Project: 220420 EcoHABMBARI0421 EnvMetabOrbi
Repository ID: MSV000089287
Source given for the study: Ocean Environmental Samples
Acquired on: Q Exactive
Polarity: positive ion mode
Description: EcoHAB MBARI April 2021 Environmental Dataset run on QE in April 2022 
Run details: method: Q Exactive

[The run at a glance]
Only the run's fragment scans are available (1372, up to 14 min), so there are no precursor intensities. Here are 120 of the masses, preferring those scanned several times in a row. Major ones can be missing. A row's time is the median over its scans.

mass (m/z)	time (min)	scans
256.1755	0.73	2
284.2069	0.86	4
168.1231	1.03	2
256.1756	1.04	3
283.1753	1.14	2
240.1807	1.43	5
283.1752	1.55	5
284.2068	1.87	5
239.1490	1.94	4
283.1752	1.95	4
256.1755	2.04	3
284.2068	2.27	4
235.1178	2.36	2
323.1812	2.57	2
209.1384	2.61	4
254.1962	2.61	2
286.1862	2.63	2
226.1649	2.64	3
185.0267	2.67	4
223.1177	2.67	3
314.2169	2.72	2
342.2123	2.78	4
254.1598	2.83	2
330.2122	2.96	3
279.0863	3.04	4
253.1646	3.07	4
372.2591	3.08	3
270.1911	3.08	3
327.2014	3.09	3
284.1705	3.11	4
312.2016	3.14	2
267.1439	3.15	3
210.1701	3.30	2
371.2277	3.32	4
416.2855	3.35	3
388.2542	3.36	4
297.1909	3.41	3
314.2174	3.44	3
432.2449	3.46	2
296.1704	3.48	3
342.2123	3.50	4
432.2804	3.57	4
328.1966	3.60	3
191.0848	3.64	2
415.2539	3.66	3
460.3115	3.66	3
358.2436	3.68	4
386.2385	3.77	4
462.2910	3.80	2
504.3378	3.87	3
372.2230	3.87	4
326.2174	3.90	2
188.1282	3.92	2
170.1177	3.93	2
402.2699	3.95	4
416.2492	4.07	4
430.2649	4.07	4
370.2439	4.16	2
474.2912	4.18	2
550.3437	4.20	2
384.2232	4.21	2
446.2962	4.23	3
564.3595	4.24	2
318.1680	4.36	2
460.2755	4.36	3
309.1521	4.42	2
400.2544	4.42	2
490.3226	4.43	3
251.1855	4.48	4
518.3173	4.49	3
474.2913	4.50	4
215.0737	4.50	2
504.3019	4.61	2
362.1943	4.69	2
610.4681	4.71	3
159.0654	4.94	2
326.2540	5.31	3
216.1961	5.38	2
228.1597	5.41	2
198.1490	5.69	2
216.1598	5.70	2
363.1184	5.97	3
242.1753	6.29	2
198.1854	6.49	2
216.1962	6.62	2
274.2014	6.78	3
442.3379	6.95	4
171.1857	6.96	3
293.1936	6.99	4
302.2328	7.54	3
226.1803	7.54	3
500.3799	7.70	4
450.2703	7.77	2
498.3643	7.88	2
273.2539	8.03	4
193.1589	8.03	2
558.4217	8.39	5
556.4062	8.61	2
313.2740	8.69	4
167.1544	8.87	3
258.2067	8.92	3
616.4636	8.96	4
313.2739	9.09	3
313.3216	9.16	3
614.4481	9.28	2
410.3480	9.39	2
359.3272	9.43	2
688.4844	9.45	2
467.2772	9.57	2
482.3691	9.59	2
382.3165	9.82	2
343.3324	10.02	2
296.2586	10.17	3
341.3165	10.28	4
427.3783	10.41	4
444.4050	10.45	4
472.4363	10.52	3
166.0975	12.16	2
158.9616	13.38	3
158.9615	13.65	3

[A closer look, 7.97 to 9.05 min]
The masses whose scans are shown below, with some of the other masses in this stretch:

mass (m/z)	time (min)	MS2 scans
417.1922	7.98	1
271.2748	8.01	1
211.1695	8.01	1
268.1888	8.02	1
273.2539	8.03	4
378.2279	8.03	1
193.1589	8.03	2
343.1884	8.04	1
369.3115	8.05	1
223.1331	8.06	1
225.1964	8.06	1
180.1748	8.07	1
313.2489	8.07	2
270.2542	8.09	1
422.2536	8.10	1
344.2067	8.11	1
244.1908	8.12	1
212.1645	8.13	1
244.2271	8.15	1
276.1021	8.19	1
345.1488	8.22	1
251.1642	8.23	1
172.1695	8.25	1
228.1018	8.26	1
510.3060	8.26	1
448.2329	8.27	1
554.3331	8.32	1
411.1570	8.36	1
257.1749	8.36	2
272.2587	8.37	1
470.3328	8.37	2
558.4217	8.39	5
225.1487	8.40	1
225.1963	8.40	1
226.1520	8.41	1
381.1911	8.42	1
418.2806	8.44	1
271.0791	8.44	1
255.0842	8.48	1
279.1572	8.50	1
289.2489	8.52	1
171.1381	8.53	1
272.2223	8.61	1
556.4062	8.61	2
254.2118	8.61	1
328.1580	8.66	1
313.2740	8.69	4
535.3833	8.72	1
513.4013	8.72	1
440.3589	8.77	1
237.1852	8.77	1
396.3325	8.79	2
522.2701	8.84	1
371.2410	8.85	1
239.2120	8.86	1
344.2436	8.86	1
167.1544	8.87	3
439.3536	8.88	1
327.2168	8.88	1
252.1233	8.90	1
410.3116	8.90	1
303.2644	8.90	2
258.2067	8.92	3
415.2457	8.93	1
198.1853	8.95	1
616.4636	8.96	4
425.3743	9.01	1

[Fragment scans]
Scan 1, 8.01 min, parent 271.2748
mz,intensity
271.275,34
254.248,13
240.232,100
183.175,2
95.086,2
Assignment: Tentatively N-[3-(methylamino)propyl]dodecanamide, CCCCCCCCCCCC(=O)NCCCNC or a related isomer (C16H34N2O, [M+H]+).
Assigned peaks:
- 240.232: C15H30NO+ (CH5N lost)
- 254.248: C16H32NO+ (NH3 lost)
- 271.275: C16H35N2O+ (precursor)

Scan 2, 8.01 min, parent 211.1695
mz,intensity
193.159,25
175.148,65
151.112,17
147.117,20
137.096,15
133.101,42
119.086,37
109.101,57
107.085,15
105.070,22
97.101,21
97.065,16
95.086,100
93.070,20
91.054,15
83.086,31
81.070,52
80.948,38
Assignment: Composition C13H23O2+; not identified further.
Assigned peaks:
- 81.070: C6H9+ (C7H14O2 lost)
- 83.086: C6H11+ (C7H12O2 lost)
- 91.054: C7H7+
- 93.070: C7H9+ (C6H14O2 lost)
- 95.086: C7H11+ (C6H12O2 lost)
- 97.065: C6H9O+ (C7H14O lost)
- 97.101: C7H13+ (C6H10O2 lost)
- 105.070: C8H9+
- 107.085: C8H11+ (C5H12O2 lost)
- 109.101: C8H13+ (C5H10O2 lost)
- 133.101: C10H13+
- 137.096: C9H13O+ (C4H10O lost)
- 147.117: C11H15+
- 151.112: C10H15O+ (C3H8O lost)
- 175.148: C13H19+ (2 H2O lost)
- 193.159: C13H21O+ (H2O lost)

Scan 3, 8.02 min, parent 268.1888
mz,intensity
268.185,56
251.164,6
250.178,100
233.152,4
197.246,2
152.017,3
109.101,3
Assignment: Mass differences fit H2O to 250.178. Tentative formulas, best first: C13H27NNaO3+, score 0.26.

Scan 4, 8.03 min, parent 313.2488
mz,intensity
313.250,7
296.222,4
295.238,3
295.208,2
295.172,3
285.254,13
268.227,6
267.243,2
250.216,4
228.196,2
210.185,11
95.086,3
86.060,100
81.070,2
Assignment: Composition C17H33N2O3+; not identified further.
Assigned peaks:
- 86.060: C4H8NO+
- 210.185: C13H24NO+ (C4H9NO2 lost)
- 268.227: C16H30NO2+ (CH3NO lost)
- 285.254: C16H33N2O2+ (CO lost)
- 313.250: C17H33N2O3+ (precursor)

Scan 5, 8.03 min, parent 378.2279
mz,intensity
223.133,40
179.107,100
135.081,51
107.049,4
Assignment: Likely CC(C)(c1ccc(OCCO)cc1)c1ccc(OCCOCCO)cc1 (C21H28O5, [M+NH4]+). Class: Benzene and substituted derivatives.
Possible structures for C21H28O5 [M+NH4]+ (probability):
- CC(C)(c1ccc(OCCO)cc1)c1ccc(OCCOCCO)cc1 81%
- not listed 19%
Assigned peaks:
- 135.081: C9H11O+
- 179.107: C11H15O2+ from *C(C)(C)c1ccc(OCCO)cc1
- 223.133: C13H19O3+ from *C(C)(C)c1ccc(OCCOCCO)cc1

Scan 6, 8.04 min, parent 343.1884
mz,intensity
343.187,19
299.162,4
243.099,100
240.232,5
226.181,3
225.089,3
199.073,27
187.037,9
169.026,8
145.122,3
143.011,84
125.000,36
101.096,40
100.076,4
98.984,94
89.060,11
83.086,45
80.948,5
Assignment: [M+H]+ of C14H31O7P; best candidate, uncertain: bis(2-butoxyethyl) 2-hydroxyethyl phosphate, CCCCOCCOP(=O)(OCCO)OCCOCCCC. Class: Organic phosphoric acids and derivatives.
Possible structures for C14H31O7P [M+H]+ (probability):
- bis(2-butoxyethyl) 2-hydroxyethyl phosphate, CCCCOCCOP(=O)(OCCO)OCCOCCCC 63%
- CCCCOCCOCCOP(=O)(O)OCCOCCCC (in silico) 5%
- not listed 32%
Assigned peaks:
- 83.086: C6H11+
- 89.060: C4H9O2+
- 98.984: H4O4P+
- 101.096: C6H13O+
- 125.000: C2H6O4P+
- 143.011: C2H8O5P+
- 169.026: C4H10O5P+ (C10H22O2 lost)
- 187.037: C4H12O6P+ (C10H20O lost)
- 199.073: C6H16O5P+ (C8H16O2 lost)
- 243.099: C8H20O6P+ (C6H12O lost)
- 343.187: C14H32O7P+ (precursor)

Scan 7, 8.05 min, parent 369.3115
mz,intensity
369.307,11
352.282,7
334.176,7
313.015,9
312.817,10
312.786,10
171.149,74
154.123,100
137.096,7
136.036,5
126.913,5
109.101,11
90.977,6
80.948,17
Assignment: Tentative formulas, best first: C21H41N2O3+, score 0.90. The first would be C21H40N2O3 as [M+H]+. If C21H41N2O3+: fragment formulas: 171.149 C9H19N2O+, 154.123 C9H16NO+, 137.096 C9H13O+, 109.101 C8H13+.

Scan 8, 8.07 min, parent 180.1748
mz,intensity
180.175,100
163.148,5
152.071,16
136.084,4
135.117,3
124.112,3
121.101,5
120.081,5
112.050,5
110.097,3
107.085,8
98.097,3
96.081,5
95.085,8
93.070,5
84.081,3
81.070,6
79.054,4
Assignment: C12H22N+; most likely C12H21N as [M+H]+. No structure assigned.
Possible structures for C12H21N [M+H]+ (probability):
- rimantadine, CC(N)C12CC3CC(CC(C3)C1)C2 5%
- Memantine, CC12CC3CC(C)(C1)CC(N)(C3)C2 5%
- 1-[(2R)-2-tricyclo[5.2.1.02,6]decanyl]ethanamine, CC(N)C12CCCC1C1CCC2C1 4%
- not listed 86%
Assigned peaks:
- 79.054: C6H7+ (C6H15N lost)
- 81.070: C6H9+ (C6H13N lost)
- 84.081: C5H10N+ (C7H12 lost)
- 93.070: C7H9+ (C5H13N lost)
- 95.085: C7H11+ (C5H11N lost)
- 96.081: C6H10N+ (C6H12 lost)
- 98.097: C6H12N+ (C6H10 lost)
- 107.085: C8H11+ (C4H11N lost)
- 110.097: C7H12N+ (C5H10 lost)
- 121.101: C9H13+ (C3H9N lost)
- 124.112: C8H14N+ (C4H8 lost)
- 135.117: C10H15+ (C2H7N lost)
- 163.148: C12H19+ (NH3 lost)
- 180.175: C12H22N+ (precursor)

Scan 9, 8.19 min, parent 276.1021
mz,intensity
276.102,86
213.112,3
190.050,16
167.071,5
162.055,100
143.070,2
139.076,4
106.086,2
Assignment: Tentative formulas, best first: C18H14NO2+, score 0.82; C10H18N3O4S+, score 0.10. The first would be C18H13NO2 as [M+H]+.

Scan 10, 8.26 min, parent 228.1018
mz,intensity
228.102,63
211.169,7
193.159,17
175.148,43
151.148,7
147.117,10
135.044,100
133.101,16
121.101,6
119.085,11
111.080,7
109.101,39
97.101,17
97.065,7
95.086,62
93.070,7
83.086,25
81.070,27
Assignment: Composition C14H14NO2+; not identified further.

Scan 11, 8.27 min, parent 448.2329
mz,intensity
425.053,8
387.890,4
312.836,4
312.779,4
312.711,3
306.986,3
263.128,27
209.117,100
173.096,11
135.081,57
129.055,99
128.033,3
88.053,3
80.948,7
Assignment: C24H34NO7+; most likely C24H30O7 as [M+NH4]+. No structure assigned. Class: Benzene and substituted derivatives.
Possible structures for C24H30O7 [M+NH4]+ (probability):
- C=CC(=O)OCC(O)COc1ccc(C(C)(C)c2ccc(OCC(O)CO)cc2)cc1 (in silico) 20%
- not listed 80%
Assigned peaks:
- 129.055: C6H9O3+
- 135.081: C9H11O+
- 173.096: C12H13O+
- 209.117: C12H17O3+
- 263.128: C15H19O4+ (C9H15NO3 lost)

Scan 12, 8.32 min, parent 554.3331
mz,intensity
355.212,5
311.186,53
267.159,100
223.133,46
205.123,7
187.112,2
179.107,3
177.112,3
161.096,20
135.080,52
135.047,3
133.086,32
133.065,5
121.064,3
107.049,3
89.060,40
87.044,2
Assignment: C29H48NO9+; most likely C29H44O9 as [M+NH4]+. No structure assigned. Class: Benzene and substituted derivatives.
Possible structures for C29H44O9 [M+NH4]+ (probability):
- CC(C)(c1ccc(OCCOCCOCCO)cc1)c1ccc(OCCOCCOCCOCCO)cc1 (in silico) 16%
- CC(C)(c1ccc(OCCOCCOCCO)cc1)c1ccc(OCCOCCOCCO)c(CCO)c1 6%
- not listed 78%
Assigned peaks:
- 89.060: C4H9O2+
- 133.065: C9H9O+
- 133.086: C6H13O3+
- 135.080: C9H11O+
- 161.096: C11H13O+
- 205.123: C13H17O2+
- 223.133: C13H19O3+
- 267.159: C15H23O4+
- 311.186: C17H27O5+
- 355.212: C19H31O6+ (C10H17NO3 lost)

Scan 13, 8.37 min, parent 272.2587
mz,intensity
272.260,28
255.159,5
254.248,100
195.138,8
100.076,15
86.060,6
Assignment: C16H34NO2+; most likely C16H33NO2 as [M+H]+. No structure assigned.
Possible structures for C16H33NO2 [M+H]+ (probability):
- CCCCCCCCCCCCN1CCOC(O)C1 (in silico) 11%
- not listed 89%
Assigned peaks:
- 86.060: C4H8NO+ (C12H26O lost)
- 100.076: C5H10NO+ (C11H24O lost)
- 254.248: C16H32NO+ (H2O lost)
- 272.260: C16H34NO2+ (precursor)

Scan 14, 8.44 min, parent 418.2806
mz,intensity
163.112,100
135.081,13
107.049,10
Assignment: Tentative composition C21H40NO7+.
Assigned peaks:
- 107.049: C7H7O+
- 135.081: C9H11O+
- 163.112: C11H15O+

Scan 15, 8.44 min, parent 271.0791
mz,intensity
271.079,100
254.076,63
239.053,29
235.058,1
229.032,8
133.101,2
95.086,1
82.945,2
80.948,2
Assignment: Tentative composition C16H15O2S+.
Assigned peaks:
- 229.032: C13H9O2S+ (C3H6 lost)
- 239.053: C15H11OS+ (CH4O lost)
- 254.076: C16H14OS+•
- 271.079: C16H15O2S+ (precursor)

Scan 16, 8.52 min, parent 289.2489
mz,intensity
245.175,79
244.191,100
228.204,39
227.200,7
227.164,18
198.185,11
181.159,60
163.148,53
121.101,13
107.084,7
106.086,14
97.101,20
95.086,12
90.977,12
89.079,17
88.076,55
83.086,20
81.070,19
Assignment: Mass differences fit C2H7N to 244.191, C3H9NO2 to 198.185. Low-mass fragments fit 106.086 C4H12NO2+, 97.101 C7H13+, 95.086 C7H11+, 88.076 C4H10NO+, 83.086 C6H11+, 81.070 C6H9+.

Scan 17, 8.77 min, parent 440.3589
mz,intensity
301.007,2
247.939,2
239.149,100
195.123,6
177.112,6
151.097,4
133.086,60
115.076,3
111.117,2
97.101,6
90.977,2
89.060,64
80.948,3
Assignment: C22H50NO7+; most likely C22H46O7 as [M+NH4]+. No structure assigned.
Possible structures for C22H46O7 [M+NH4]+ (probability):
- OCCCCCCCCCCCCOCCOCCOCCOCCOCCO 21%
- CCCCCCCCCCC(O)COCCOCCOCCOCCOCCO 5%
- not listed 74%
Assigned peaks:
- 89.060: C4H9O2+
- 97.101: C7H13+
- 133.086: C6H13O3+
- 177.112: C8H17O4+
- 195.123: C8H19O5+
- 239.149: C10H23O6+

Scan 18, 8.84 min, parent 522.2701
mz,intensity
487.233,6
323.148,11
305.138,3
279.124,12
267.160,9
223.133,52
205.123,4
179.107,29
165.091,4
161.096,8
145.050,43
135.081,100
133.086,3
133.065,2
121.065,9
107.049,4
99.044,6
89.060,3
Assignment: Tentative composition C27H40NO9+.
Assigned peaks:
- 99.044: C5H7O2+
- 107.049: C7H7O+
- 121.065: C8H9O+
- 135.081: C9H11O+
- 145.050: C6H9O4+
- 161.096: C11H13O+
- 179.107: C11H15O2+
- 205.123: C13H17O2+
- 223.133: C13H19O3+
- 267.160: C15H23O4+
- 279.124: C15H19O5+
- 323.148: C17H23O6+ (C10H17NO3 lost)
- 487.233: C27H35O8+ (H2O + NH3 lost)

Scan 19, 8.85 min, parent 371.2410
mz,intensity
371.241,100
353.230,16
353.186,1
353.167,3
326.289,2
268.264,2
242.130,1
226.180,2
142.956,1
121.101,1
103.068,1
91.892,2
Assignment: Mass differences fit H2O to 353.230. Low-mass fragments fit 121.101 C9H13+.

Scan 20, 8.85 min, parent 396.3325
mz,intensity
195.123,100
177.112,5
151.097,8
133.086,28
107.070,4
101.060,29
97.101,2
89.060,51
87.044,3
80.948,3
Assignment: C20H46NO6+; most likely C20H42O6 as [M+NH4]+. No structure assigned.
Possible structures for C20H42O6 [M+NH4]+ (probability):
- CCCCCCCCCCC(O)COCCOCCOCCOCCO 23%
- OCCCCCCCCCCCCOCCOCCOCCOCCO 6%
- not listed 71%
Assigned peaks:
- 89.060: C4H9O2+
- 101.060: C5H9O2+
- 107.070: C4H11O3+
- 133.086: C6H13O3+
- 151.097: C6H15O4+
- 177.112: C8H17O4+
- 195.123: C8H19O5+

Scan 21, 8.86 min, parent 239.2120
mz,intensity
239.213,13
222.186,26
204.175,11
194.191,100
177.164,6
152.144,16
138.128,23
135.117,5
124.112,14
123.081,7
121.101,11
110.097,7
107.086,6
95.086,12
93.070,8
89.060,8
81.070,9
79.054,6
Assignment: Composition C14H27N2O+; not identified further.
Assigned peaks:
- 79.054: C6H7+ (C8H20N2O lost)
- 81.070: C6H9+ (C8H18N2O lost)
- 93.070: C7H9+ (C7H18N2O lost)
- 95.086: C7H11+ (C7H16N2O lost)
- 107.086: C8H11+ (C6H16N2O lost)
- 110.097: C7H12N+ (C7H15NO lost)
- 121.101: C9H13+ (C5H14N2O lost)
- 123.081: C8H11O+ (C6H16N2 lost)
- 124.112: C8H14N+ (C6H13NO lost)
- 135.117: C10H15+ (C4H12N2O lost)
- 138.128: C9H16N+ (C5H11NO lost)
- 152.144: C10H18N+ (C4H9NO lost)
- 177.164: C13H21+ (CH6N2O lost)
- 194.191: C13H24N+ (CH3NO lost)
- 204.175: C14H22N+ (H2O + NH3 lost)
- 222.186: C14H24NO+ (NH3 lost)
- 239.213: C14H27N2O+ (precursor)

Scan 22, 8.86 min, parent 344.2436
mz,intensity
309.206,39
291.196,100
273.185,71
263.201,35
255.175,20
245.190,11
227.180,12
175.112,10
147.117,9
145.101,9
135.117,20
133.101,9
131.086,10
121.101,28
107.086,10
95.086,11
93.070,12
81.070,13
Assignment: C18H34NO5+; most likely C18H30O5 as [M+NH4]+. No structure assigned.
Assigned peaks:
- 81.070: C6H9+
- 93.070: C7H9+
- 95.086: C7H11+
- 107.086: C8H11+
- 121.101: C9H13+
- 131.086: C10H11+
- 133.101: C10H13+
- 135.117: C10H15+
- 145.101: C11H13+
- 147.117: C11H15+
- 175.112: C12H15O+
- 227.180: C17H23+
- 245.190: C17H25O+
- 255.175: C18H23O+
- 263.201: C17H27O2+
- 273.185: C18H25O2+
- 291.196: C18H27O3+ (2 H2O + NH3 lost)
- 309.206: C18H29O4+ (H2O + NH3 lost)

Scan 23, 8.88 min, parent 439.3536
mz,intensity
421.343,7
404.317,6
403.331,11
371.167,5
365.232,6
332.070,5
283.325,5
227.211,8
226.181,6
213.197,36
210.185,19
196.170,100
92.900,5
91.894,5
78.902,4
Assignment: Composition C25H47N2O4+; not identified further.
Assigned peaks:
- 196.170: C12H22NO+
- 210.185: C13H24NO+
- 213.197: C12H25N2O+
- 226.181: C13H24NO2+
- 403.331: C25H43N2O2+ (2 H2O lost)
- 404.317: C25H42NO3+ (H2O + NH3 lost)
- 421.343: C25H45N2O3+ (H2O lost)

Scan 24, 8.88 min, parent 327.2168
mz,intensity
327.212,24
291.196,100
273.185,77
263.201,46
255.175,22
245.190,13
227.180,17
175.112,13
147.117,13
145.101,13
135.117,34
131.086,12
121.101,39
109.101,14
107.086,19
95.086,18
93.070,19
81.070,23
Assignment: Comes out with scan 22, and the two masses fit one molecule, C18H30O5, as [M+NH4]+ there and [M+H]+ here. So this ion is probably C18H31O5+.
Assigned peaks:
- 81.070: C6H9+
- 93.070: C7H9+
- 95.086: C7H11+
- 107.086: C8H11+
- 109.101: C8H13+
- 121.101: C9H13+
- 131.086: C10H11+
- 135.117: C10H15+ (C8H16O5 lost)
- 145.101: C11H13+
- 147.117: C11H15+ (C7H16O5 lost)
- 175.112: C12H15O+
- 227.180: C17H23+
- 245.190: C17H25O+
- 255.175: C18H23O+
- 263.201: C17H27O2+ (CH2O2 + H2O lost)
- 273.185: C18H25O2+ (3 H2O lost)
- 291.196: C18H27O3+ (2 H2O lost)

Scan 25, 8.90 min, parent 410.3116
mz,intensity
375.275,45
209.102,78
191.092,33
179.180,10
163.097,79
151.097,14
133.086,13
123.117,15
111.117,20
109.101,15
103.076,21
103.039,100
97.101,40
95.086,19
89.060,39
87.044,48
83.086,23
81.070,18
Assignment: Mass differences fit H2O + NH3 to 375.275. Tentative formulas, best first: C20H44NO7+, score 0.84. The first would be C20H40O7 as [M+NH4]+. If C20H44NO7+: assigned product ions: 375.275 C20H39O6+, 209.102 C8H17O6+, 191.092 C8H15O5+, 179.180 C13H23+, 163.097 C7H15O4+, 151.097 C6H15O4+, 133.086 C6H13O3+, 123.117 C9H15+, 111.117 C8H15+, 109.101 C8H13+, 103.076 C5H11O2+, 103.039 C4H7O3+, 97.101 C7H13+, 95.086 C7H11+, 89.060 C4H9O2+, 87.044 C4H7O2+, 83.086 C6H11+, 81.070 C6H9+.

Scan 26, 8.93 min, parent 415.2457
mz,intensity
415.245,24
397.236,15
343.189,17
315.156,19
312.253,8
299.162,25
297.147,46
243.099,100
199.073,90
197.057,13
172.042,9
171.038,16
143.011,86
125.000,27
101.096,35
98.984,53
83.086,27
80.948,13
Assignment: C18H39O8P, [M+H]+: CCCCOCCOP(=O)(OCCOCCCC)OCCOCCC(C)O or an isomer (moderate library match).
Assigned peaks:
- 83.086: C6H11+
- 98.984: H4O4P+
- 101.096: C6H13O+
- 125.000: C2H6O4P+
- 143.011: C2H8O5P+
- 197.057: C6H14O5P+
- 199.073: C6H16O5P+
- 243.099: C8H20O6P+ (C10H20O2 lost)
- 297.147: C12H26O6P+ (C6H14O2 lost)
- 299.162: C12H28O6P+ (C6H12O2 lost)
- 315.156: C12H28O7P+ (C6H12O lost)
- 343.189: C14H32O7P+ (C4H8O lost)
- 397.236: C18H38O7P+ (H2O lost)
- 415.245: C18H40O8P+ (precursor)

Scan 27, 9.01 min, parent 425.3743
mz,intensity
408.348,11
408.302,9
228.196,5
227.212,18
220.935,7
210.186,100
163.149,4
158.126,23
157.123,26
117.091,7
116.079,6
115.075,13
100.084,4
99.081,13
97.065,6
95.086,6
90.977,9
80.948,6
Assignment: Tentative composition C25H49N2O3+.
Assigned peaks:
- 95.086: C7H11+
- 97.065: C6H9O+
- 99.081: C6H11O+
- 115.075: C6H11O2+
- 117.091: C6H13O2+
- 157.123: C9H17O2+
- 163.149: C12H19+
- 210.186: C13H24NO+
- 227.212: C13H27N2O+ (C12H22O2 lost)
- 228.196: C13H26NO2+ (C12H23NO lost)
- 408.348: C25H46NO3+ (NH3 lost)

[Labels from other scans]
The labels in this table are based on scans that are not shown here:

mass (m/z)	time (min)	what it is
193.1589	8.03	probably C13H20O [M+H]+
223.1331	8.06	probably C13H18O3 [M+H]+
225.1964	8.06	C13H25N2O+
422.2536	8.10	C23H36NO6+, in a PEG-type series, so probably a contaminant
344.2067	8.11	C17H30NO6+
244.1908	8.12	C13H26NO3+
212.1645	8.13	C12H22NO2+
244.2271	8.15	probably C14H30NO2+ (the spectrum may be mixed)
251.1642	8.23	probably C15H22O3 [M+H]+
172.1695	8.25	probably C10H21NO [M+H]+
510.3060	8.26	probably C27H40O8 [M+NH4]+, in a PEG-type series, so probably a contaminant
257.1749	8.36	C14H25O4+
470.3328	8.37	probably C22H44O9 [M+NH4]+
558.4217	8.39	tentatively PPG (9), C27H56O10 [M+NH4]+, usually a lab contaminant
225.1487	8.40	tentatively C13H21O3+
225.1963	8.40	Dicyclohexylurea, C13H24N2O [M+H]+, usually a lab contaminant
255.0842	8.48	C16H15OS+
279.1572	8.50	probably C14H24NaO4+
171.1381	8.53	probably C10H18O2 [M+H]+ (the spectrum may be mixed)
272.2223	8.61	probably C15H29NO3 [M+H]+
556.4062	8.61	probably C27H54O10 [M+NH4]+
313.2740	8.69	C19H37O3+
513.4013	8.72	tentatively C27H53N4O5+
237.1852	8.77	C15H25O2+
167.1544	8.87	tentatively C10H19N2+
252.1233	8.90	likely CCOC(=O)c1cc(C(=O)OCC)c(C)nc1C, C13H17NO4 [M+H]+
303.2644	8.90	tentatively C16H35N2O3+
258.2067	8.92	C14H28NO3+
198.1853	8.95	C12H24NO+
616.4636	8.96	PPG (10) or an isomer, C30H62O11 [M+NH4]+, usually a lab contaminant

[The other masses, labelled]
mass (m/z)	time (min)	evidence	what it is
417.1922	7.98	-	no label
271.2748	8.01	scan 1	tentatively N-[3-(methylamino)propyl]dodecanamide or an isomer, C16H34N2O [M+H]+, usually a lab contaminant
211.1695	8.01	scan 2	C13H23O2+
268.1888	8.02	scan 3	no label
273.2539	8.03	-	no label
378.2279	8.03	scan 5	likely CC(C)(c1ccc(OCCO)cc1)c1ccc(OCCOCCO)cc1, C21H28O5 [M+NH4]+, usually a lab contaminant
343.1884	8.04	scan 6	tentatively bis(2-butoxyethyl) 2-hydroxyethyl phosphate, C14H31O7P [M+H]+, usually a lab contaminant
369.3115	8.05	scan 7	no label
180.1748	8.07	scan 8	probably C12H21N [M+H]+
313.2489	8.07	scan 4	C17H33N2O3+
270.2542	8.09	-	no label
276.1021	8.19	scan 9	no label
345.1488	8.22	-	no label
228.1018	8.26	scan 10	probably C14H14NO2+
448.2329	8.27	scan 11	probably C24H30O7 [M+NH4]+
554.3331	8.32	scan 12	probably C29H44O9 [M+NH4]+, in a PEG-type series, so probably a contaminant
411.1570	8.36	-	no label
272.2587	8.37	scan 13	probably C16H33NO2 [M+H]+
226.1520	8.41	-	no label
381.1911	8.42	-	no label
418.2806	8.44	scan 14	tentatively C21H40NO7+
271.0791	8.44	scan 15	tentatively C16H15O2S+
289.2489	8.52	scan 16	no label
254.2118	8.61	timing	probably [M+H-H2O]+ of the molecule that gives 272.2223 (C15H29NO3)
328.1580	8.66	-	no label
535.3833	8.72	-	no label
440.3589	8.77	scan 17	probably C22H46O7 [M+NH4]+
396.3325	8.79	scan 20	probably C20H42O6 [M+NH4]+
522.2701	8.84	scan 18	tentatively C27H40NO9+
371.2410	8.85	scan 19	no label
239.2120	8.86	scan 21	C14H27N2O+
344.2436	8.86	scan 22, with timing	probably [M+NH4]+ of the molecule that gives 327.2168 (C18H30O5)
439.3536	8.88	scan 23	C25H47N2O4+
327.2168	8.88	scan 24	probably C18H30O5 [M+H]+
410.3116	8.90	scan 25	no label
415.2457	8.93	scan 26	tentatively CCCCOCCOP(=O)(OCCOCCCC)OCCOCCC(C)O or an isomer, C18H39O8P [M+H]+, usually a lab contaminant
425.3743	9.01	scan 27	tentatively C25H49N2O3+

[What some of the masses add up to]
- At 8.61 min, 2 masses probably come from one molecule, C15H29NO3: 272.2223 [M+H]+ and 254.2118 [M+H-H2O]+.
- At 8.88 min, 2 masses probably come from one molecule, C18H30O5: 327.2168 [M+H]+ and 344.2436 [M+NH4]+.